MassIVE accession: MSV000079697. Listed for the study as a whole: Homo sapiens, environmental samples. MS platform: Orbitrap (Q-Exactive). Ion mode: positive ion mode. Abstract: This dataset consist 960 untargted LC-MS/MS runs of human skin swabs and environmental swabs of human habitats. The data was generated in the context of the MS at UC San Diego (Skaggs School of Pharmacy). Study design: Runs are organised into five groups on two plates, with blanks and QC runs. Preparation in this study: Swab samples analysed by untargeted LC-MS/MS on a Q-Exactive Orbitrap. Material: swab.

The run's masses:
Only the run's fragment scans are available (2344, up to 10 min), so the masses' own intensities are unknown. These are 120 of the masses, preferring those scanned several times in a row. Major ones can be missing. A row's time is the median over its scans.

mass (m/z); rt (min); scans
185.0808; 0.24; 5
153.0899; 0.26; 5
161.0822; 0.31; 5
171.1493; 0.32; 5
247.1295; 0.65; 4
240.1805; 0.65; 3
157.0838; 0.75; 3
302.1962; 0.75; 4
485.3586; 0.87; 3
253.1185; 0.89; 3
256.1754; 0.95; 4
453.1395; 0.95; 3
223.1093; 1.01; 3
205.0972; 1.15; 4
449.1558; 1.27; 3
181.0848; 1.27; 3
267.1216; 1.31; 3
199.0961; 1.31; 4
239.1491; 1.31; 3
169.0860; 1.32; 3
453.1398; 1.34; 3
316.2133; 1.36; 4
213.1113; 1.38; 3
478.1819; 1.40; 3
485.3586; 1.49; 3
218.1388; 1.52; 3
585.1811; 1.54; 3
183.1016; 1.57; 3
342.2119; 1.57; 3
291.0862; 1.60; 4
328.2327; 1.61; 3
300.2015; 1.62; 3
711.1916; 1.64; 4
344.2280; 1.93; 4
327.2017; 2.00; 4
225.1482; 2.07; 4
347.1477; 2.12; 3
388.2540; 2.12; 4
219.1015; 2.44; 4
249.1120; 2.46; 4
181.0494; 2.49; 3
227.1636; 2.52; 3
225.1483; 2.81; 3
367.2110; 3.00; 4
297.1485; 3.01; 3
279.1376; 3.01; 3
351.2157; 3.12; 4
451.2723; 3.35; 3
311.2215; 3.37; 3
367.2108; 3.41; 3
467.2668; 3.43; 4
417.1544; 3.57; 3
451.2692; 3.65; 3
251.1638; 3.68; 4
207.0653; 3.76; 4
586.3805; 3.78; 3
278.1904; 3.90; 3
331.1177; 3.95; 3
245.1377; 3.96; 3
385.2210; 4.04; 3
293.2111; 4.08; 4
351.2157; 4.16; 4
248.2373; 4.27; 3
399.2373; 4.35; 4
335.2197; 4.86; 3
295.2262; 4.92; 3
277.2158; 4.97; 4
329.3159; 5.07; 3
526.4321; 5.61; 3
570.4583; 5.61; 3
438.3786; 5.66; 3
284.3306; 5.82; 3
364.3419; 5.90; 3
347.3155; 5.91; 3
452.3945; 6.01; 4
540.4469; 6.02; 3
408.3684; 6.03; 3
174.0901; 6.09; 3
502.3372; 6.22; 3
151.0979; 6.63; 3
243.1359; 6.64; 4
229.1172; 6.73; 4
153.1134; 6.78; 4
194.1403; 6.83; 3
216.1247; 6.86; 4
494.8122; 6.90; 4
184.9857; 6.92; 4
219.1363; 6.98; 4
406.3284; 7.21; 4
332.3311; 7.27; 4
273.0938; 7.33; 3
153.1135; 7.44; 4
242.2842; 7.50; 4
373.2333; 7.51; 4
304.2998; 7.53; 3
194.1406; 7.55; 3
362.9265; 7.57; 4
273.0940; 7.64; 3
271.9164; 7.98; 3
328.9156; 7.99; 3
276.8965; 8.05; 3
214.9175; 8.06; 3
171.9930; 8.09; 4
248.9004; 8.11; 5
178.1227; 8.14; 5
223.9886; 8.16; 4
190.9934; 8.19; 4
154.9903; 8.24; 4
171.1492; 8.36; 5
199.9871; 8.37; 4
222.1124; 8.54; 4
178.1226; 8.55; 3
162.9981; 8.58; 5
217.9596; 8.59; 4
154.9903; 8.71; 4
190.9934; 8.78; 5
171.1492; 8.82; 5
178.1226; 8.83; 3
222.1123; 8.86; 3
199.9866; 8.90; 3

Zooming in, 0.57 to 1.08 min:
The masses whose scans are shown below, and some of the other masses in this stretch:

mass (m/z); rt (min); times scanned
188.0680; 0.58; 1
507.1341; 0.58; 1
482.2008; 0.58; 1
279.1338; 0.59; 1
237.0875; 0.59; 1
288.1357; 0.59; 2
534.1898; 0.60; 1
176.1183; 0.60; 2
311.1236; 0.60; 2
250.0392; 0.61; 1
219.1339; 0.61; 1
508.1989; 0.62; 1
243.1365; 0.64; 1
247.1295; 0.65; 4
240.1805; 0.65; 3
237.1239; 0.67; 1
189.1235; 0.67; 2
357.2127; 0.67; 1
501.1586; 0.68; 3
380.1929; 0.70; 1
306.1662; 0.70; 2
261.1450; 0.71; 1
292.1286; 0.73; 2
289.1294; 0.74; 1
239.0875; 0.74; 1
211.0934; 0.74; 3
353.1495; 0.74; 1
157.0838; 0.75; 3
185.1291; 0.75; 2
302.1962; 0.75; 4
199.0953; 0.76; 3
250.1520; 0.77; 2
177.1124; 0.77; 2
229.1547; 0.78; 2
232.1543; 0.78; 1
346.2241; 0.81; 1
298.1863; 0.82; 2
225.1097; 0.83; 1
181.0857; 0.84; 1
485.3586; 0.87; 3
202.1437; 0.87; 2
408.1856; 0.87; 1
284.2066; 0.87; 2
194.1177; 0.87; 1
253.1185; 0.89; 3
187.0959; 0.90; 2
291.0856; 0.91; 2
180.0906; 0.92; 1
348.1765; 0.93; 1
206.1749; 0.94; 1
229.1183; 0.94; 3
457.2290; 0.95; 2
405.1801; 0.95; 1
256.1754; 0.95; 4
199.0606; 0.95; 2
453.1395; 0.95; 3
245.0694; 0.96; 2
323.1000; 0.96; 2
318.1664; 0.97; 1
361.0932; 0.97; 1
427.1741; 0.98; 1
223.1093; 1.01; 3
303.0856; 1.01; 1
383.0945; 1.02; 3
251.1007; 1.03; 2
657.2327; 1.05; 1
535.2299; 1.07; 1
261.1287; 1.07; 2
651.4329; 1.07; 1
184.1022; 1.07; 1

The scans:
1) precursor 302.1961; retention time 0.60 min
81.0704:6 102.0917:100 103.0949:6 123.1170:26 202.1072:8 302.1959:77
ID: [M+H]+ of C15H27NO5; best candidate, uncertain: CC1(C)CC(OC(=O)CCC(=O)O)CC(C)(C)N1CCO. Estimated probability 0.65.
Possible structures for C15H27NO5 [M+H]+ (probability):
  65% CC1(C)CC(OC(=O)CCC(=O)O)CC(C)(C)N1CCO
  5% CC1(C)CC(O)CC(C)(C)N1CCOC(=O)CCC(=O)O
  4% CCON1C(C)(C)CC(OC(=O)CCC(=O)O)CC1(C)C
  3% CC(O)N1C(C)(C)CC(OC(=O)CCC(=O)O)CC1(C)C
  23% other
Peak assignments:
  81.0704 C6H9+
  102.0917 C5H12NO+
  123.1170 C9H15+
  202.1072 C9H16NO4+
  302.1959 C15H28NO5+ precursor

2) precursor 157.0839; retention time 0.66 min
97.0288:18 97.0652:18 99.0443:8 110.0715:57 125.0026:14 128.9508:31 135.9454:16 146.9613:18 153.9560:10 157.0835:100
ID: Ion formula probably C6H14NaO3+. This spectrum alone may not be enough to confirm it.

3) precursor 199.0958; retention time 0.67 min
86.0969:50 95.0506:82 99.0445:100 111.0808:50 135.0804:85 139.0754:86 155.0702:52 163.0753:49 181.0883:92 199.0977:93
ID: Mass differences fit 2 H2O to 163.0753, C2H4O2 to 139.0754, CH2O2 + H2O to 135.0804. By mass alone: 155.0702 C8H11O3+, 135.0804 C9H11O+, 111.0808 C7H11O+, 99.0445 C5H7O2+. No confident formula. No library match.

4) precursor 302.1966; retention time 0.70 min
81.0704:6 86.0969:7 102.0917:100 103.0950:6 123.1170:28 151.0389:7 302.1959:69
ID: [M+H]+ of C15H27NO5; best candidate, uncertain: CC1(C)CC(OC(=O)CCC(=O)O)CC(C)(C)N1CCO. Estimated probability 0.64.
Possible structures for C15H27NO5 [M+H]+ (probability):
  64% CC1(C)CC(OC(=O)CCC(=O)O)CC(C)(C)N1CCO
  5% CC1(C)CC(O)CC(C)(C)N1CCOC(=O)CCC(=O)O
  4% CCON1C(C)(C)CC(OC(=O)CCC(=O)O)CC1(C)C
  3% CC(O)N1C(C)(C)CC(OC(=O)CCC(=O)O)CC1(C)C
  24% other
Peak assignments:
  81.0704 C6H9+
  86.0969 C5H12N+
  102.0917 C5H12NO+
  123.1170 C9H15+
  151.0389 C8H7O3+
  302.1959 C15H28NO5+ precursor

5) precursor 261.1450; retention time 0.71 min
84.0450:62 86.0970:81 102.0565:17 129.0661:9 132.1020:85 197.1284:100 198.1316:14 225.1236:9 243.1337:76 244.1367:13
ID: C11H21N2O5+; most likely C11H20N2O5 as [M+H]+. No structure assigned. Estimated probability 0.97. Class: Carboxylic acids and derivatives.
Possible structures for C11H20N2O5 [M+H]+ (probability):
  43% glutamylisoleucine, CCC(C)C(NC(=O)C(N)CCC(=O)O)C(=O)O
  3% Glu-Leu, CC(C)CC(NC(=O)C(N)CCC(=O)O)C(=O)O
  3% gamma-Glu-Ile, CCC(C)C(NC(=O)CCC(N)C(=O)O)C(=O)O
  51% other
Peak assignments:
  84.0450 C4H6NO+
  86.0970 C5H12N+
  129.0661 C5H9N2O2+
  132.1020 C6H14NO2+
  197.1284 C10H17N2O2+ (CH2O2 + H2O lost)
  225.1236 C11H17N2O3+ (2 H2O lost)
  243.1337 C11H19N2O4+ (H2O lost)

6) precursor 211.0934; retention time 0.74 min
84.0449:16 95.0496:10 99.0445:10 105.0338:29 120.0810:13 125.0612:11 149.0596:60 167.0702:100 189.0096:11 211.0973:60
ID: By mass alone: 99.0445 C5H7O2+. No confident formula. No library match.

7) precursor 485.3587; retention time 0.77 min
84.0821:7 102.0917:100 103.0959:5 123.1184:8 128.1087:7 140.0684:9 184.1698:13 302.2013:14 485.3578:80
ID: C26H49N2O6+; most likely C26H48N2O6 as [M+H]+. No structure assigned. A better scan would help confirm this. Estimated probability 0.92.
Possible structures for C26H48N2O6 [M+H]+ (probability):
  44% CC1(C)CC(OC(=O)CCC(=O)OC2CC(C)(C)N(CCO)C(C)(C)C2)CC(C)(C)N1CCO
  5% CCON1C(C)(C)CC(OC(=O)CCC(=O)OC2CC(C)(C)N(OCC)C(C)(C)C2)CC1(C)C
  51% other
Peak assignments:
  102.0917 C5H12NO+
  184.1698 C11H22NO+
  485.3578 C26H49N2O6+ precursor

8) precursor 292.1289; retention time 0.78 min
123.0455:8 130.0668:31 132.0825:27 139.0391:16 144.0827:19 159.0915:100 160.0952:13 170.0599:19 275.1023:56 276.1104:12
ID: [M+H]+ of C14H17N3O4; a weak lead is Trp-Ser, NC(Cc1c[nH]c2ccccc12)C(=O)NC(CO)C(=O)O or something close to it. Estimated probability 0.54. Class: Carboxylic acids and derivatives. A better scan would help confirm this.
Peak assignments:
  139.0391 C7H7O3+
  159.0915 C10H11N2+
  170.0599 C11H8NO+
  275.1023 C14H15N2O4+ (NH3 lost)
  276.1104 C14H16N2O4+•

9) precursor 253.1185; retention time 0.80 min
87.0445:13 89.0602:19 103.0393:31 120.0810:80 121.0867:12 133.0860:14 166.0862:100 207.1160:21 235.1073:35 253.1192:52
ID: Likely Ser-phe, NC(CO)C(=O)NC(Cc1ccccc1)C(=O)O or a close isomer (C12H16N2O4, [M+H]+). Estimated probability 0.84. Class: Carboxylic acids and derivatives.
Peak assignments:
  87.0445 C4H7O2+
  89.0602 C4H9O2+
  103.0393 C4H7O3+
  120.0810 C8H10N+
  133.0860 C6H13O3+
  166.0862 C9H12NO2+ (C3H5NO2 lost)
  235.1073 C12H15N2O3+ (H2O lost)
  253.1192 C12H17N2O4+ precursor

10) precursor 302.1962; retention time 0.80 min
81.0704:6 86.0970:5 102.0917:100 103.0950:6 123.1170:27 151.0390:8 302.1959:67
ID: Likely CC1(C)CC(OC(=O)CCC(=O)O)CC(C)(C)N1CCO (C15H27NO5, [M+H]+). Estimated probability 0.71.
Possible structures for C15H27NO5 [M+H]+ (probability):
  71% CC1(C)CC(OC(=O)CCC(=O)O)CC(C)(C)N1CCO
  29% other
Peak assignments:
  81.0704 C6H9+
  86.0970 C5H12N+
  102.0917 C5H12NO+
  123.1170 C9H15+
  151.0390 C8H7O3+
  302.1959 C15H28NO5+ precursor

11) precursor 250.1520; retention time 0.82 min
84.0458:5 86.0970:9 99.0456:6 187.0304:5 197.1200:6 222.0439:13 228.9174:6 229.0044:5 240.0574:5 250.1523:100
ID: By mass alone: 86.0970 C5H12N+. No confident formula. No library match.

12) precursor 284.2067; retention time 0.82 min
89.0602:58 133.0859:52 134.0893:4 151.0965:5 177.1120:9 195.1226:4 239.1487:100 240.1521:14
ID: [M+NH4]+ of C12H26O6; best candidate, uncertain: 3,6,9,12,15-Pentaoxaheptadecan-1-ol, CCOCCOCCOCCOCCOCCO. Estimated probability 0.55. Class: Organooxygen compounds.
Possible structures for C12H26O6 [M+NH4]+ (probability):
  55% 3,6,9,12,15-Pentaoxaheptadecan-1-ol, CCOCCOCCOCCOCCOCCO
  45% other
Peak assignments:
  89.0602 C4H9O2+
  133.0859 C6H13O3+
  151.0965 C6H15O4+
  195.1226 C8H19O5+ (C4H11NO lost)
  239.1487 C10H23O6+ (C2H7N lost)

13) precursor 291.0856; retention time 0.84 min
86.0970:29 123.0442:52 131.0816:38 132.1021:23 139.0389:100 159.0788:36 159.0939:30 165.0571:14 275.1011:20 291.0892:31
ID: By mass alone: 139.0389 C7H7O3+, 132.1021 C6H14NO2+, 131.0816 C5H11N2O2+, 123.0442 C7H7O2+, 86.0970 C5H12N+. No confident formula. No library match.

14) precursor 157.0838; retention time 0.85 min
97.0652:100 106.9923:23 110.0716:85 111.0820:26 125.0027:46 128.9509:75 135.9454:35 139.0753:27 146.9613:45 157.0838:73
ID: Ion formula probably C6H14NaO3+. This spectrum alone may not be enough to confirm it.

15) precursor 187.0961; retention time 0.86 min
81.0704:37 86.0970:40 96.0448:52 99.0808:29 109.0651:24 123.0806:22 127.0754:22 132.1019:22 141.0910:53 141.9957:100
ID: Mass differences fit CH2O2 to 141.0910, C2H4O2 to 127.0754, CH2O2 + H2O to 123.0806. By mass alone: 141.0910 C8H13O2+, 127.0754 C7H11O2+, 123.0806 C8H11O+, 109.0651 C7H9O+, 99.0808 C6H11O+, 81.0704 C6H9+. No confident formula. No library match.

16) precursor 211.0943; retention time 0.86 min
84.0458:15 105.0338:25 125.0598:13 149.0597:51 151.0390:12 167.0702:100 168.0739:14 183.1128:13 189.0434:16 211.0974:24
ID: Ion formula probably C9H16NaO4+. A better scan would help confirm this.

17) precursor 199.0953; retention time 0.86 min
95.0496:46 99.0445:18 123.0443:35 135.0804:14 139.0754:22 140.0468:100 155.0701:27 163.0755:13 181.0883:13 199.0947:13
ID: Ion formula probably C10H15O4+. A better scan would help confirm this. Estimated probability 0.68.
Peak assignments:
  95.0496 C6H7O+
  99.0445 C5H7O2+
  123.0443 C7H7O2+ (C3H8O2 lost)
  135.0804 C9H11O+ (CH2O2 + H2O lost)
  139.0754 C8H11O2+ (C2H4O2 lost)
  140.0468 C7H8O3+•
  155.0701 C8H11O3+ (C2H4O lost)
  163.0755 C10H11O2+ (2 H2O lost)
  199.0947 C10H15O4+ precursor

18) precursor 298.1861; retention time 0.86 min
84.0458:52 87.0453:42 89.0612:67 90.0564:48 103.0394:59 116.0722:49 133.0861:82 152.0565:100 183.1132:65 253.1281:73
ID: The ion is C12H28NO7+. A better scan would help confirm this.

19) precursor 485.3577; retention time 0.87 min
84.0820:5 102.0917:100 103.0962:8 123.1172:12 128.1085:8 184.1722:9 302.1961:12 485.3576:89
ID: Likely CC1(C)CC(OC(=O)CCC(=O)OC2CC(C)(C)N(CCO)C(C)(C)C2)CC(C)(C)N1CCO (C26H48N2O6, [M+H]+). Estimated probability 0.72. Class: Piperidines.
Possible structures for C26H48N2O6 [M+H]+ (probability):
  72% CC1(C)CC(OC(=O)CCC(=O)OC2CC(C)(C)N(CCO)C(C)(C)C2)CC(C)(C)N1CCO
  4% CCON1C(C)(C)CC(OC(=O)CCC(=O)OC2CC(C)(C)N(OCC)C(C)(C)C2)CC1(C)C
  24% other
Peak assignments:
  102.0917 C5H12NO+
  123.1172 C9H15+
  302.1961 C15H28NO5+ (*OC(=O)CCC(=O)OC1CC(C)(C)N(CCO)C(C)(C)C1)
  485.3576 C26H49N2O6+ precursor

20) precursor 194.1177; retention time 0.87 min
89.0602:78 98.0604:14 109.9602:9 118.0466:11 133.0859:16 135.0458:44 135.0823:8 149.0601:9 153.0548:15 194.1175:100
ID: C11H16NO2+; most likely C11H15NO2 as [M+H]+. No structure assigned.

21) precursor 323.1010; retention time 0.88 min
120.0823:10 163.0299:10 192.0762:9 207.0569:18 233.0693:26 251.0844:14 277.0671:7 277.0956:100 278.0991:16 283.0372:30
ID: Reads as metal adduct ion. Estimated probability 0.51.

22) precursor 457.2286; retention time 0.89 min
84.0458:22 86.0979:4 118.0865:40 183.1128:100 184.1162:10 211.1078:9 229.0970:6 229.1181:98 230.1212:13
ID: Ion formula probably C20H33N4O8+. Estimated probability 0.79. Class: Carboxylic acids and derivatives.
Peak assignments:
  118.0865 C5H12NO2+
  183.1128 C9H15N2O2+
  211.1078 C10H15N2O3+
  229.0970 C13H13N2O2+
  229.1181 C10H17N2O4+

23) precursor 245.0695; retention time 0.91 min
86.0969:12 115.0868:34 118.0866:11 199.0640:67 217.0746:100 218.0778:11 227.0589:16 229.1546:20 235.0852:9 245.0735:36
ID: Reads as metal adduct ion. Estimated probability 0.85.

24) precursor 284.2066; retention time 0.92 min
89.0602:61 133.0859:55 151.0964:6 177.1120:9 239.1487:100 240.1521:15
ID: [M+NH4]+ of C12H26O6; best candidate, uncertain: 3,6,9,12,15-Pentaoxaheptadecan-1-ol, CCOCCOCCOCCOCCOCCO. Estimated probability 0.55. Class: Organooxygen compounds.
Possible structures for C12H26O6 [M+NH4]+ (probability):
  55% 3,6,9,12,15-Pentaoxaheptadecan-1-ol, CCOCCOCCOCCOCCOCCO
  45% other
Peak assignments:
  89.0602 C4H9O2+
  133.0859 C6H13O3+
  151.0964 C6H15O4+
  239.1487 C10H23O6+ (C2H7N lost)

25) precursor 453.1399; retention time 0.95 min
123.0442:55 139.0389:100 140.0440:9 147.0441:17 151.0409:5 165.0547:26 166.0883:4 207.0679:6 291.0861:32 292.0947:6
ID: [M+H]+ of C21H24O11; a weak lead is Catechin 7-O-glucopyranoside, OCC1OC(Oc2cc(O)c3c(c2)OC(c2ccc(O)c(O)c2)C(O)C3)C(O)C(O)C1O or something close to it. Estimated probability 0.50. Class: Flavonoids.
Peak assignments:
  123.0442 C7H7O2+
  139.0389 C7H7O3+
  147.0441 C9H7O2+
  165.0547 C9H9O3+
  291.0861 C15H15O6+

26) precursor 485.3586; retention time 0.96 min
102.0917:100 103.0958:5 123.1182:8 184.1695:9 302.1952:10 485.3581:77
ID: Likely CC1(C)CC(OC(=O)CCC(=O)OC2CC(C)(C)N(CCO)C(C)(C)C2)CC(C)(C)N1CCO (C26H48N2O6, [M+H]+). Estimated probability 0.72. Class: Piperidines.
Possible structures for C26H48N2O6 [M+H]+ (probability):
  72% CC1(C)CC(OC(=O)CCC(=O)OC2CC(C)(C)N(CCO)C(C)(C)C2)CC(C)(C)N1CCO
  4% CCON1C(C)(C)CC(OC(=O)CCC(=O)OC2CC(C)(C)N(OCC)C(C)(C)C2)CC1(C)C
  24% other
Peak assignments:
  102.0917 C5H12NO+
  184.1695 C11H22NO+ (*C1CC(C)(C)N(CCO)C(C)(C)C1)
  302.1952 C15H28NO5+ (*OC(=O)CCC(=O)OC1CC(C)(C)N(CCO)C(C)(C)C1)
  485.3581 C26H49N2O6+ precursor

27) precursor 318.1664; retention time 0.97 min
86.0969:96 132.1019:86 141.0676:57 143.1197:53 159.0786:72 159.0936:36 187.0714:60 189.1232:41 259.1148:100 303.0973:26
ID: C13H24N3O6+; most likely C13H23N3O6 as [M+H]+. No structure assigned. Estimated probability 0.92.
Peak assignments:
  86.0969 C5H12N+
  132.1019 C6H14NO2+
  159.0786 C9H9N3+•
  187.0714 C7H11N2O4+
  189.1232 C8H17N2O3+

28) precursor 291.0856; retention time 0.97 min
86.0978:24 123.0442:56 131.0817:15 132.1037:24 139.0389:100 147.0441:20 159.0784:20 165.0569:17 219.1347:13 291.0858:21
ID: By mass alone: 139.0389 C7H7O3+, 131.0817 C5H11N2O2+, 123.0442 C7H7O2+. No confident formula. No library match.

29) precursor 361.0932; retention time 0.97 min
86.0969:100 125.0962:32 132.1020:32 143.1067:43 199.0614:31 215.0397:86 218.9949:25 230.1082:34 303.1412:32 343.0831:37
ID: Mass differences fit H2O to 343.0831. By mass alone: 143.1067 C8H15O2+, 132.1020 C6H14NO2+, 125.0962 C8H13O+, 86.0969 C5H12N+. No confident formula. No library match.

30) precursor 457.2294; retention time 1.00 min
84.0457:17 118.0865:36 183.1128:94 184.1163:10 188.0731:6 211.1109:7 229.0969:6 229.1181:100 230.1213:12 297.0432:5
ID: Ion formula probably C20H33N4O8+. Estimated probability 0.79. Class: Carboxylic acids and derivatives.
Peak assignments:
  118.0865 C5H12NO2+
  183.1128 C9H15N2O2+
  211.1109 C15H15O+
  229.0969 C13H13N2O2+
  229.1181 C10H17N2O4+

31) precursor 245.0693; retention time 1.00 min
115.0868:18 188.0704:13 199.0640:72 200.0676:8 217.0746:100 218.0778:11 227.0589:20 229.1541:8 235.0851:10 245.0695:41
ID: Reads as metal adduct ion. Estimated probability 0.85.

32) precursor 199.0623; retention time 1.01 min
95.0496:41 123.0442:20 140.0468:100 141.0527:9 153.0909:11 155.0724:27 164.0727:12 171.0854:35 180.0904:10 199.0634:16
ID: Mass differences fit CO2 to 155.0724. By mass alone: 123.0442 C7H7O2+, 95.0496 C6H7O+. No confident formula. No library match.

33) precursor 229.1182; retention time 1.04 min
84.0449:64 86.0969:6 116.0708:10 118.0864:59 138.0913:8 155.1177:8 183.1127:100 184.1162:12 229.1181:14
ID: [M+H]+, C10H16N2O4, CC(C)C(NC(=O)C1CCC(=O)N1)C(=O)O, Pyroglutamylvaline [level 2]. Belongs to Organic acids and derivatives / Carboxylic acids and derivatives.
Peak assignments:
  84.0449 C4H6NO+ (*C1CCC(=O)N1)
  86.0969 C5H12N+
  116.0708 C5H10NO2+
  118.0864 C5H12NO2+
  138.0913 C8H12NO+ (C2H5NO3 lost)
  155.1177 C8H15N2O+ (C2H2O3 lost)
  183.1127 C9H15N2O2+ (CH2O2 lost)
  229.1181 C10H17N2O4+ precursor

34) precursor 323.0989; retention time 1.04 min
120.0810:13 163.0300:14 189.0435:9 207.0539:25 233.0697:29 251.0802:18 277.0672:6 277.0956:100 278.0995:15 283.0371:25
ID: Reads as metal adduct ion. Estimated probability 0.51.

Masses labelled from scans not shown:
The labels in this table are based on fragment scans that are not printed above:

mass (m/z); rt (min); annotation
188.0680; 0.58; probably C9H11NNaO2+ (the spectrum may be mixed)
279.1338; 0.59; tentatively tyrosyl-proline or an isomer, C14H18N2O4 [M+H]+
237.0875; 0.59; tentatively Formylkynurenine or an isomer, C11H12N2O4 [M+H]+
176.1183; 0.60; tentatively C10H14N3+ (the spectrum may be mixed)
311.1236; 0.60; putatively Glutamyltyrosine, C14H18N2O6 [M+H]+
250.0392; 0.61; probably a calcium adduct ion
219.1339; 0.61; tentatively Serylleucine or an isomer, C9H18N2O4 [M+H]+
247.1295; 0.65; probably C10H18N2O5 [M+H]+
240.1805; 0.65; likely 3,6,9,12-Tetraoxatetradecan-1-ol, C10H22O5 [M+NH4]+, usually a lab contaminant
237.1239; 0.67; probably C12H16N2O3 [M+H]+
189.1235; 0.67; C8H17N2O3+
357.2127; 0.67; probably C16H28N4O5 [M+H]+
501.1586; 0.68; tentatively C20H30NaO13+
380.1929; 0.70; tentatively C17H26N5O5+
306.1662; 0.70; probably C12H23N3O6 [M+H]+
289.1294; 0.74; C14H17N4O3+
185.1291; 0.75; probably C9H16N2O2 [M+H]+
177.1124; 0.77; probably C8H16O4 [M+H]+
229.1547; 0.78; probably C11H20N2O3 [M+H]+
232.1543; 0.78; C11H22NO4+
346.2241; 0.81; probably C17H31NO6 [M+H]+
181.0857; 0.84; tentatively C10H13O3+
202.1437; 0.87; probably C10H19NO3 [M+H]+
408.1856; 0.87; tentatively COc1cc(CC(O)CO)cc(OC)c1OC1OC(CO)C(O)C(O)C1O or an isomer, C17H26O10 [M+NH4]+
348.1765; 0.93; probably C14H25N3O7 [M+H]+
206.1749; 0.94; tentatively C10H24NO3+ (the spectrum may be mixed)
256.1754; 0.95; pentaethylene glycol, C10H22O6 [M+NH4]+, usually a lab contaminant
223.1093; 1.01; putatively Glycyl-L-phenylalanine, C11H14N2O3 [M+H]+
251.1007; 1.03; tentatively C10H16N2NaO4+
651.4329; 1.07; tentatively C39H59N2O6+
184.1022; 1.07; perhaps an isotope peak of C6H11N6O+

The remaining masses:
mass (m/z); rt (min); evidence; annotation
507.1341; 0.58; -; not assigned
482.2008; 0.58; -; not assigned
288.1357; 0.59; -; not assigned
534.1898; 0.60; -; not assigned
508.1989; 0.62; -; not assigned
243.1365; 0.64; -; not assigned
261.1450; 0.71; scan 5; probably C11H20N2O5 [M+H]+
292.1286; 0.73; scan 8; tentatively Trp-Ser or an isomer, C14H17N3O4 [M+H]+
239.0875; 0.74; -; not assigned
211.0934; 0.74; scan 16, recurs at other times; tentatively C9H16NaO4+ (perhaps background, or a peak's tail)
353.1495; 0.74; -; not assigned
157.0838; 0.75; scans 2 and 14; tentatively C6H14NaO3+
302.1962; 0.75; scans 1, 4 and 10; likely CC1(C)CC(OC(=O)CCC(=O)O)CC(C)(C)N1CCO, C15H27NO5 [M+H]+, usually a lab contaminant
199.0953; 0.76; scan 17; tentatively C10H15O4+
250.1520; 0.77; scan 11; not assigned
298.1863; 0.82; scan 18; probably C12H28NO7+
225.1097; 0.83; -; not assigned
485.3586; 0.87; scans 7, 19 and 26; likely CC1(C)CC(OC(=O)CCC(=O)OC2CC(C)(C)N(CCO)C(C)(C)C2)CC(C)(C)N1CCO, C26H48N2O6 [M+H]+, usually a lab contaminant
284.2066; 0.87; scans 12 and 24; tentatively 3,6,9,12,15-Pentaoxaheptadecan-1-ol, C12H26O6 [M+NH4]+, usually a lab contaminant
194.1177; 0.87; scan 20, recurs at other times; probably C11H15NO2 [M+H]+ (perhaps background, or a peak's tail)
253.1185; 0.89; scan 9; likely Ser-phe or an isomer, C12H16N2O4 [M+H]+
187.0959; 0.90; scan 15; not assigned
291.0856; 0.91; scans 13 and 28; not assigned
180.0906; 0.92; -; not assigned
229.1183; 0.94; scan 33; putatively Pyroglutamylvaline, C10H16N2O4 [M+H]+
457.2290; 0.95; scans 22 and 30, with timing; probably [2M+H]+ of the molecule that gives 229.1183 (putatively Pyroglutamylvaline)
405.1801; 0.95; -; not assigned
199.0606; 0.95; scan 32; not assigned
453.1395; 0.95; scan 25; tentatively Catechin 7-O-glucopyranoside or an isomer, C21H24O11 [M+H]+
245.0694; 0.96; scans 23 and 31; probably a metal adduct ion
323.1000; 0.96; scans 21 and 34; probably a metal adduct ion
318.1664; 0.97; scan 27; probably C13H23N3O6 [M+H]+
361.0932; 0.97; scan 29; not assigned
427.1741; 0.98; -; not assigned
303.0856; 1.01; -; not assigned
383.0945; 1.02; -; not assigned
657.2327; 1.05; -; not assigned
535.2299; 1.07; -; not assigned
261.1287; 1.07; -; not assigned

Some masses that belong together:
- At 0.94 min, 2 masses probably come from one molecule, putatively Pyroglutamylvaline (C10H16N2O4): 229.1183 [M+H]+ and 457.2290 [2M+H]+.